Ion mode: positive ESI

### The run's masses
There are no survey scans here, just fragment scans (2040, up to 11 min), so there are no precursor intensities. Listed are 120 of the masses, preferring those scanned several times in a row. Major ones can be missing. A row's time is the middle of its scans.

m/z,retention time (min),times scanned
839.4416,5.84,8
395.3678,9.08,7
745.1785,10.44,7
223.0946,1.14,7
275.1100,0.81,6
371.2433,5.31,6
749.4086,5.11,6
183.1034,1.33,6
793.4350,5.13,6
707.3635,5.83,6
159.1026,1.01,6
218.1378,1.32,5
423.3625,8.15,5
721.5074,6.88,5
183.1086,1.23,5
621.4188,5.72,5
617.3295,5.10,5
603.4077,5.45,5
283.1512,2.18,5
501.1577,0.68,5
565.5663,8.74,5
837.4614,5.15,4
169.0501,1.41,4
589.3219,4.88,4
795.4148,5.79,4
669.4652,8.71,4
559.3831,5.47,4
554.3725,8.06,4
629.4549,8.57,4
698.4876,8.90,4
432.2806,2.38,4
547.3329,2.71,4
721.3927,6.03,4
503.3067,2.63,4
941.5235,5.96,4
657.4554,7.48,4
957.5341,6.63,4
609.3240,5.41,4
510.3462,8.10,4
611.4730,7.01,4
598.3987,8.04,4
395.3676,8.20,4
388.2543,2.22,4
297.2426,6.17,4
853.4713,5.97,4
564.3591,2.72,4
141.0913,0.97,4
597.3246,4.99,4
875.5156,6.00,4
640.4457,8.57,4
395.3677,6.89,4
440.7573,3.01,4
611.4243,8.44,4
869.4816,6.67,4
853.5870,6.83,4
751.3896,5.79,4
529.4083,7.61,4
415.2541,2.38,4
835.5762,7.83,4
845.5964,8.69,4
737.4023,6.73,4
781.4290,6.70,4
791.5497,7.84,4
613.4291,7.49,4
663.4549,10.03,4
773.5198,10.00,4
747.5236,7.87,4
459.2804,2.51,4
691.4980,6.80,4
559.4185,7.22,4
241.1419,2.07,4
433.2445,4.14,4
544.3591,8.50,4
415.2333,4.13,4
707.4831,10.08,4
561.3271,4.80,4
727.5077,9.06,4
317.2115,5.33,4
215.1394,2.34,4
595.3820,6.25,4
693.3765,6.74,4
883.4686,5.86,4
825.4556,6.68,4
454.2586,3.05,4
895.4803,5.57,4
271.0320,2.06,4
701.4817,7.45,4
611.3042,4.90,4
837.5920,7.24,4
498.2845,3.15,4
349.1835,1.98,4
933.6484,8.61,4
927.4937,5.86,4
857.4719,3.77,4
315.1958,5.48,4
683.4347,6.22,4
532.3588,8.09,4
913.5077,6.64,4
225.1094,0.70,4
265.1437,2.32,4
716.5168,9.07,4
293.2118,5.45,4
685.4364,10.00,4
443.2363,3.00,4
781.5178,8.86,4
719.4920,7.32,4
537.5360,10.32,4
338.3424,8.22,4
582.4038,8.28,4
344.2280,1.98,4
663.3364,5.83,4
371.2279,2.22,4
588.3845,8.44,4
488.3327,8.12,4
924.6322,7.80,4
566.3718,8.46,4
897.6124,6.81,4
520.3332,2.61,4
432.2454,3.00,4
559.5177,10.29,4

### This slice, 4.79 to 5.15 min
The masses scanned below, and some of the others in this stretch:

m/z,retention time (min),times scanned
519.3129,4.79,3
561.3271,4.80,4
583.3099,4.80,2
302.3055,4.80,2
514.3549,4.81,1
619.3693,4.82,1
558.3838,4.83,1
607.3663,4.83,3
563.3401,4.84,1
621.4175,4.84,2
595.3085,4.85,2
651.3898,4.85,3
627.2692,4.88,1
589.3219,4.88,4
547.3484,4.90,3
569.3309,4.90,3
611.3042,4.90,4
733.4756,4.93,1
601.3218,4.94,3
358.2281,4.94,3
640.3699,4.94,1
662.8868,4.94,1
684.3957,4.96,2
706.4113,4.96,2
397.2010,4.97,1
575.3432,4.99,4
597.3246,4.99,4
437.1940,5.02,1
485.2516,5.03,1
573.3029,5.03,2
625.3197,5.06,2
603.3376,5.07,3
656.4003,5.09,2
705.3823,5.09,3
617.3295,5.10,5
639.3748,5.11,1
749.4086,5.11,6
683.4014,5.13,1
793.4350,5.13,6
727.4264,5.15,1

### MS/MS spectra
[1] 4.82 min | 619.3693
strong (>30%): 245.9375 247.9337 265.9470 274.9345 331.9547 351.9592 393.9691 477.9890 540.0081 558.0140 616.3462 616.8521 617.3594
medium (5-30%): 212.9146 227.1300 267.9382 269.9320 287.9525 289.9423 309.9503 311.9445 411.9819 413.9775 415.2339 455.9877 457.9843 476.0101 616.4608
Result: No confident match or formula.

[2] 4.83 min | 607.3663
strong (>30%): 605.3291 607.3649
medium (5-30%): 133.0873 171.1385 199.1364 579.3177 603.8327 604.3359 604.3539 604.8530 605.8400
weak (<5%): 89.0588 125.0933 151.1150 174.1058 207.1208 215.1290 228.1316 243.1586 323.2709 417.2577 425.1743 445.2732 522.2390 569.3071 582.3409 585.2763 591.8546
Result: Best ion formula, uncertain: C28H56NaO12+. This ion alone may not settle the call. Much of the strong signal is not assigned to this ion.

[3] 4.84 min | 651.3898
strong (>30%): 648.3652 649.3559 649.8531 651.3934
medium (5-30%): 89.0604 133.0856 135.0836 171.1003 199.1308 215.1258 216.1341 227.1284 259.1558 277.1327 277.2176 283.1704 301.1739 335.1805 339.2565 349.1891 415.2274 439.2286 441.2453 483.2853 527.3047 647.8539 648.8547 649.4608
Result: Best ion formula, uncertain: C36H59O8S+. This scan alone may not settle the call.

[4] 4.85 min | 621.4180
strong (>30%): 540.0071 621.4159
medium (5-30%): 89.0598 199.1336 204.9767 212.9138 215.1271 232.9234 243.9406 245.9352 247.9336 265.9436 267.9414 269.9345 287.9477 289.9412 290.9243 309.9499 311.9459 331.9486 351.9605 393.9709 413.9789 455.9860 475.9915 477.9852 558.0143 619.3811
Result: Ion formula C30H62NaO11+; adduct and structure open. This ion alone may not settle the call. Much of the strong signal is not assigned to this ion.

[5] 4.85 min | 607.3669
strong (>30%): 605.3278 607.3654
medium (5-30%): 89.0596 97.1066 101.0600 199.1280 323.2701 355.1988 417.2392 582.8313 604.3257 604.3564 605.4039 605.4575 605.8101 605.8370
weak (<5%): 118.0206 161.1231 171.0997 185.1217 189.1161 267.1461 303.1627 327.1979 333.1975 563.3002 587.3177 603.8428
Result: Best ion formula, uncertain: C28H56NaO12+. This ion alone may not settle the call.

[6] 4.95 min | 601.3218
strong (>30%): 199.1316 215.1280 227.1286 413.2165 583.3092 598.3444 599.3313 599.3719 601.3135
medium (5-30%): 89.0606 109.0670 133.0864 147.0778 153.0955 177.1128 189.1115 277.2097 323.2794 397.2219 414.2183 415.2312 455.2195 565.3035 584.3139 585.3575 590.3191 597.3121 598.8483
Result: Best ion formula, uncertain: C30H49O12+. This scan alone may not settle the call.

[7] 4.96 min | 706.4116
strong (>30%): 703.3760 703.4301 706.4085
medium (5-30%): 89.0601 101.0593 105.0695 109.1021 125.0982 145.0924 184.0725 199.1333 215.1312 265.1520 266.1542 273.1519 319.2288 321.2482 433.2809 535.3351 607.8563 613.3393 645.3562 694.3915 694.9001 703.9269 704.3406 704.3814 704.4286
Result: Fragments with one fitting formula: 105.0695 C8H9+, 89.0601 C4H9O2+.

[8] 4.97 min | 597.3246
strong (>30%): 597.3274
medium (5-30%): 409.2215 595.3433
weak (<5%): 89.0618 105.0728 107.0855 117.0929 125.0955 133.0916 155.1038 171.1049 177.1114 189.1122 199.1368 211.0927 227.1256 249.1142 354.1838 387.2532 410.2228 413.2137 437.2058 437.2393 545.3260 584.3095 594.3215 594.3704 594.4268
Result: Fragments with one fitting formula: 107.0855 C8H11+.

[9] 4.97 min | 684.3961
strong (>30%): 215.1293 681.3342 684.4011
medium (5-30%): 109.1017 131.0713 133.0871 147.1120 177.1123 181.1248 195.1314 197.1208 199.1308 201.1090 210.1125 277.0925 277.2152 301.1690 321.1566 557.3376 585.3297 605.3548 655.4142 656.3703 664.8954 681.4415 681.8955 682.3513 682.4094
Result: Fragments with one fitting formula: 147.1120 C6H15N2O2+, 109.1017 C8H13+.

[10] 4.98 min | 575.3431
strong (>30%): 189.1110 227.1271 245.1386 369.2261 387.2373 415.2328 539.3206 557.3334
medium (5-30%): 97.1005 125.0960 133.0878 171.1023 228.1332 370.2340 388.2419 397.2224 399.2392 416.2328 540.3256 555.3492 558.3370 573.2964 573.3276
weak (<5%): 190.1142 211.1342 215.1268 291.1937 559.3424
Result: Best ion formula, uncertain: C29H51O11+.
Fragment ions:
  97.1005 C7H13+
  125.0960 C8H13O+
  189.1110 C9H17O4+
  215.1268 C11H19O4+
  227.1271 C12H19O4+
  245.1386 C12H21O5+
  291.1937 C18H27O3+
  369.2261 C20H33O6+
  370.2340 C20H34O6+•
  387.2373 C20H35O7+ (C9H16O4 lost)
  397.2224 C21H33O7+ (C8H18O4 lost)
  415.2328 C21H35O8+ (C8H16O3 lost)
  539.3206 C29H47O9+ (2 H2O lost)
  557.3334 C29H49O10+ (H2O lost)

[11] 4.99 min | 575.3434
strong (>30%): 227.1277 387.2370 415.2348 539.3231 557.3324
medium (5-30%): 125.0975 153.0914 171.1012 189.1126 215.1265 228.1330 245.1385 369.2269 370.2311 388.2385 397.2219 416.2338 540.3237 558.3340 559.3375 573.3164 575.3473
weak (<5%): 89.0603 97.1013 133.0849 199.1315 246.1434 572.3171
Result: Best ion formula, uncertain: C29H51O11+.
Fragment ions:
  89.0603 C4H9O2+
  153.0914 C9H13O2+
  171.1012 C9H15O3+
  189.1126 C9H17O4+
  215.1265 C11H19O4+
  227.1277 C12H19O4+
  245.1385 C12H21O5+
  369.2269 C20H33O6+
  387.2370 C20H35O7+ (C9H16O4 lost)
  397.2219 C21H33O7+ (C8H18O4 lost)
  557.3324 C29H49O10+ (H2O lost)
  575.3473 C29H51O11+ (precursor)

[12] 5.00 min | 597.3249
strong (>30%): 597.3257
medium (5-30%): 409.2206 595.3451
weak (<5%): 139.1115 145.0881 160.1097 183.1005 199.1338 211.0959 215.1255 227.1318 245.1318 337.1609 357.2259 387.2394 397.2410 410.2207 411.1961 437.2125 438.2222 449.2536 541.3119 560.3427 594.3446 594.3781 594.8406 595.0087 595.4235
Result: Ion formula C29H50NaO11+; adduct and structure open. This scan alone may not settle the call.

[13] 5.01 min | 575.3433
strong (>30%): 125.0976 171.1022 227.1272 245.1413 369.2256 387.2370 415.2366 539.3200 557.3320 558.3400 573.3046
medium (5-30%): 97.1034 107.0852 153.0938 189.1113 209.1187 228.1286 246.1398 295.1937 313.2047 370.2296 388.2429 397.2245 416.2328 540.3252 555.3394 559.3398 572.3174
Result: Best ion formula, uncertain: C29H51O11+.
Fragment ions:
  107.0852 C8H11+
  171.1022 C9H15O3+
  189.1113 C9H17O4+
  227.1272 C12H19O4+
  246.1398 C19H18+•
  369.2256 C20H33O6+
  387.2370 C20H35O7+ (C9H16O4 lost)
  539.3200 C29H47O9+ (2 H2O lost)
  557.3320 C29H49O10+ (H2O lost)
  558.3400 C29H50O10+•

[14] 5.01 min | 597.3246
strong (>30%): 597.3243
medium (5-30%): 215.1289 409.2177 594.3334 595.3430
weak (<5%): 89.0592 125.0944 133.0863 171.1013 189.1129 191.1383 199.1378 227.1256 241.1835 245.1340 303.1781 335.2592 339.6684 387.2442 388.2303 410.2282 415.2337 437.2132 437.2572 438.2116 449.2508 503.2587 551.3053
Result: Ion formula C29H50NaO11+; adduct and structure open. This scan alone may not settle the call.

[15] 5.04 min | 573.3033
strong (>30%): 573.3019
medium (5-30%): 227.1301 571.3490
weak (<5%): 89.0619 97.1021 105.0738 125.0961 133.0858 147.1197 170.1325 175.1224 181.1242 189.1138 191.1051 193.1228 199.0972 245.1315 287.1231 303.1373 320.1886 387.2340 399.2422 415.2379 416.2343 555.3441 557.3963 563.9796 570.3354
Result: Fragments with one fitting formula: 125.0961 C8H13O+.

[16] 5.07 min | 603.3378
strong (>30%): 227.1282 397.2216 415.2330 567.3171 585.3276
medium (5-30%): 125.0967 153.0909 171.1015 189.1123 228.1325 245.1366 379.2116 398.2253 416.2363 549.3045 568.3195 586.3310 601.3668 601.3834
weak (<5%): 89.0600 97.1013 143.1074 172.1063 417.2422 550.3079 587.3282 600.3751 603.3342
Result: Best ion formula, uncertain: C30H51O12+.
Fragment ions:
  97.1013 C7H13+
  125.0967 C8H13O+
  153.0909 C9H13O2+
  171.1015 C9H15O3+
  189.1123 C9H17O4+
  227.1282 C12H19O4+
  379.2116 C21H31O6+
  397.2216 C21H33O7+
  415.2330 C21H35O8+ (C9H16O4 lost)
  549.3045 C30H45O9+ (3 H2O lost)
  567.3171 C30H47O10+ (2 H2O lost)
  585.3276 C30H49O11+ (H2O lost)
  603.3342 C30H51O12+ (precursor)

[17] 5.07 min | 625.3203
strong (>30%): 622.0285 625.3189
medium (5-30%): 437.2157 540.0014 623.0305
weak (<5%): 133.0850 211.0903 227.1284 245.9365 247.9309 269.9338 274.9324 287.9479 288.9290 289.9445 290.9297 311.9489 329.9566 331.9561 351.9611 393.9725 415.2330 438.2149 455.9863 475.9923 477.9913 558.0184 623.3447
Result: Best ion formula, uncertain: C30H50NaO12+. This ion alone may not settle the call. Much of the strong signal is not assigned to this ion.

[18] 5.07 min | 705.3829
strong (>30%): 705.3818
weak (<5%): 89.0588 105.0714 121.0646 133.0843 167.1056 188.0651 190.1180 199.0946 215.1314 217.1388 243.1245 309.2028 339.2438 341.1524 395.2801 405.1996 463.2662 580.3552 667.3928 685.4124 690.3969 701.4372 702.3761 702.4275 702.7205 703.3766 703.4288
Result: Best ion formula, uncertain: C36H58NaO12+. This scan alone may not settle the call.

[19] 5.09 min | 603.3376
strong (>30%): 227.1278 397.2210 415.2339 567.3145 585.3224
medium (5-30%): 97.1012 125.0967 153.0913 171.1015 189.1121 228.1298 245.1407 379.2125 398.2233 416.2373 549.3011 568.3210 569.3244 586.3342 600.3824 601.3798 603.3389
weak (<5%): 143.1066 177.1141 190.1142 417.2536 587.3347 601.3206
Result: Ion formula C30H51O12+; adduct and structure open.
Fragment ions:
  97.1012 C7H13+
  125.0967 C8H13O+
  143.1066 C8H15O2+
  153.0913 C9H13O2+
  171.1015 C9H15O3+
  189.1121 C9H17O4+
  227.1278 C12H19O4+
  379.2125 C21H31O6+
  397.2210 C21H33O7+
  567.3145 C30H47O10+ (2 H2O lost)
  568.3210 C30H48O10+•
  586.3342 C30H50O11+•
  603.3389 C30H51O12+ (precursor)

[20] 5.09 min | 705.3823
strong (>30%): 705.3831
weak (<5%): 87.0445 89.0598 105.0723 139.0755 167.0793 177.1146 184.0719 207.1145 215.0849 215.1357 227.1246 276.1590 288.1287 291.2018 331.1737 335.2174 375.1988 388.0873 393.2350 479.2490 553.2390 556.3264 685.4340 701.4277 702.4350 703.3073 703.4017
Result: Fragments with one fitting formula: 139.0755 C8H11O2+, 89.0598 C4H9O2+, 87.0445 C4H7O2+.

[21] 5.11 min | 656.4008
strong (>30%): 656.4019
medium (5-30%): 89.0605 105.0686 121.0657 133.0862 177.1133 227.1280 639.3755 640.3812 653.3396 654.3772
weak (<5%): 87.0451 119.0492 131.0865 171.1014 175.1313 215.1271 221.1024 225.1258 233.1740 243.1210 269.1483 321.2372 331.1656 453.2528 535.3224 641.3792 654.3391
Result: Fragments with one fitting formula: 171.1014 C9H15O3+.

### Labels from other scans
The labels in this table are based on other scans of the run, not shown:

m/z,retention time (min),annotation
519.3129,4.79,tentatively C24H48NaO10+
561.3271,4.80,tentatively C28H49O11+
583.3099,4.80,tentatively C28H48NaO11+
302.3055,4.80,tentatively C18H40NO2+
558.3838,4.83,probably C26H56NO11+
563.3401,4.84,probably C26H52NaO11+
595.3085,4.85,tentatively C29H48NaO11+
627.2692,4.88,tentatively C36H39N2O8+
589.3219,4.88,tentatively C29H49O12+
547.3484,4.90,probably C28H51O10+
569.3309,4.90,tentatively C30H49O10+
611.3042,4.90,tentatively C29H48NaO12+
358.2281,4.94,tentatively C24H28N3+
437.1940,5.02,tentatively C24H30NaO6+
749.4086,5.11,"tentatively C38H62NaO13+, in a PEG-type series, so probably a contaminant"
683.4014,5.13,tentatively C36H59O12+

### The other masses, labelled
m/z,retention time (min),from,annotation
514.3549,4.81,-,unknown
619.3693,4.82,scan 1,unknown
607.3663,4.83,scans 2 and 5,tentatively C28H56NaO12+ (the spectrum may be mixed)
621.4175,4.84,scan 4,probably C30H62NaO11+ (the spectrum may be mixed)
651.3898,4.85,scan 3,tentatively C36H59O8S+
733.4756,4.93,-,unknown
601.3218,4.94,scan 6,tentatively C30H49O12+
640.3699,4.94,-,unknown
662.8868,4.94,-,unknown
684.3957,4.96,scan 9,unknown
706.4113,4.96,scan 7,unknown
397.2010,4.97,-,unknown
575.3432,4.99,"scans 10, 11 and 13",tentatively C29H51O11+
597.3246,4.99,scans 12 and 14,probably C29H50NaO11+
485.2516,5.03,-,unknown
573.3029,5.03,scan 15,unknown
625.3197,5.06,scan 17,tentatively C30H50NaO12+ (the spectrum may be mixed)
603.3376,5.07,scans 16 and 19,tentatively C30H51O12+
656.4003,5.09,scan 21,unknown
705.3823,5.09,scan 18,"tentatively C36H58NaO12+, in a PEG-type series, so probably a contaminant"
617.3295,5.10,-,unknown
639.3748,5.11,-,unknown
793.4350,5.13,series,"probably a PEG-type polymer or detergent, one of a series with steps of C2H4O"
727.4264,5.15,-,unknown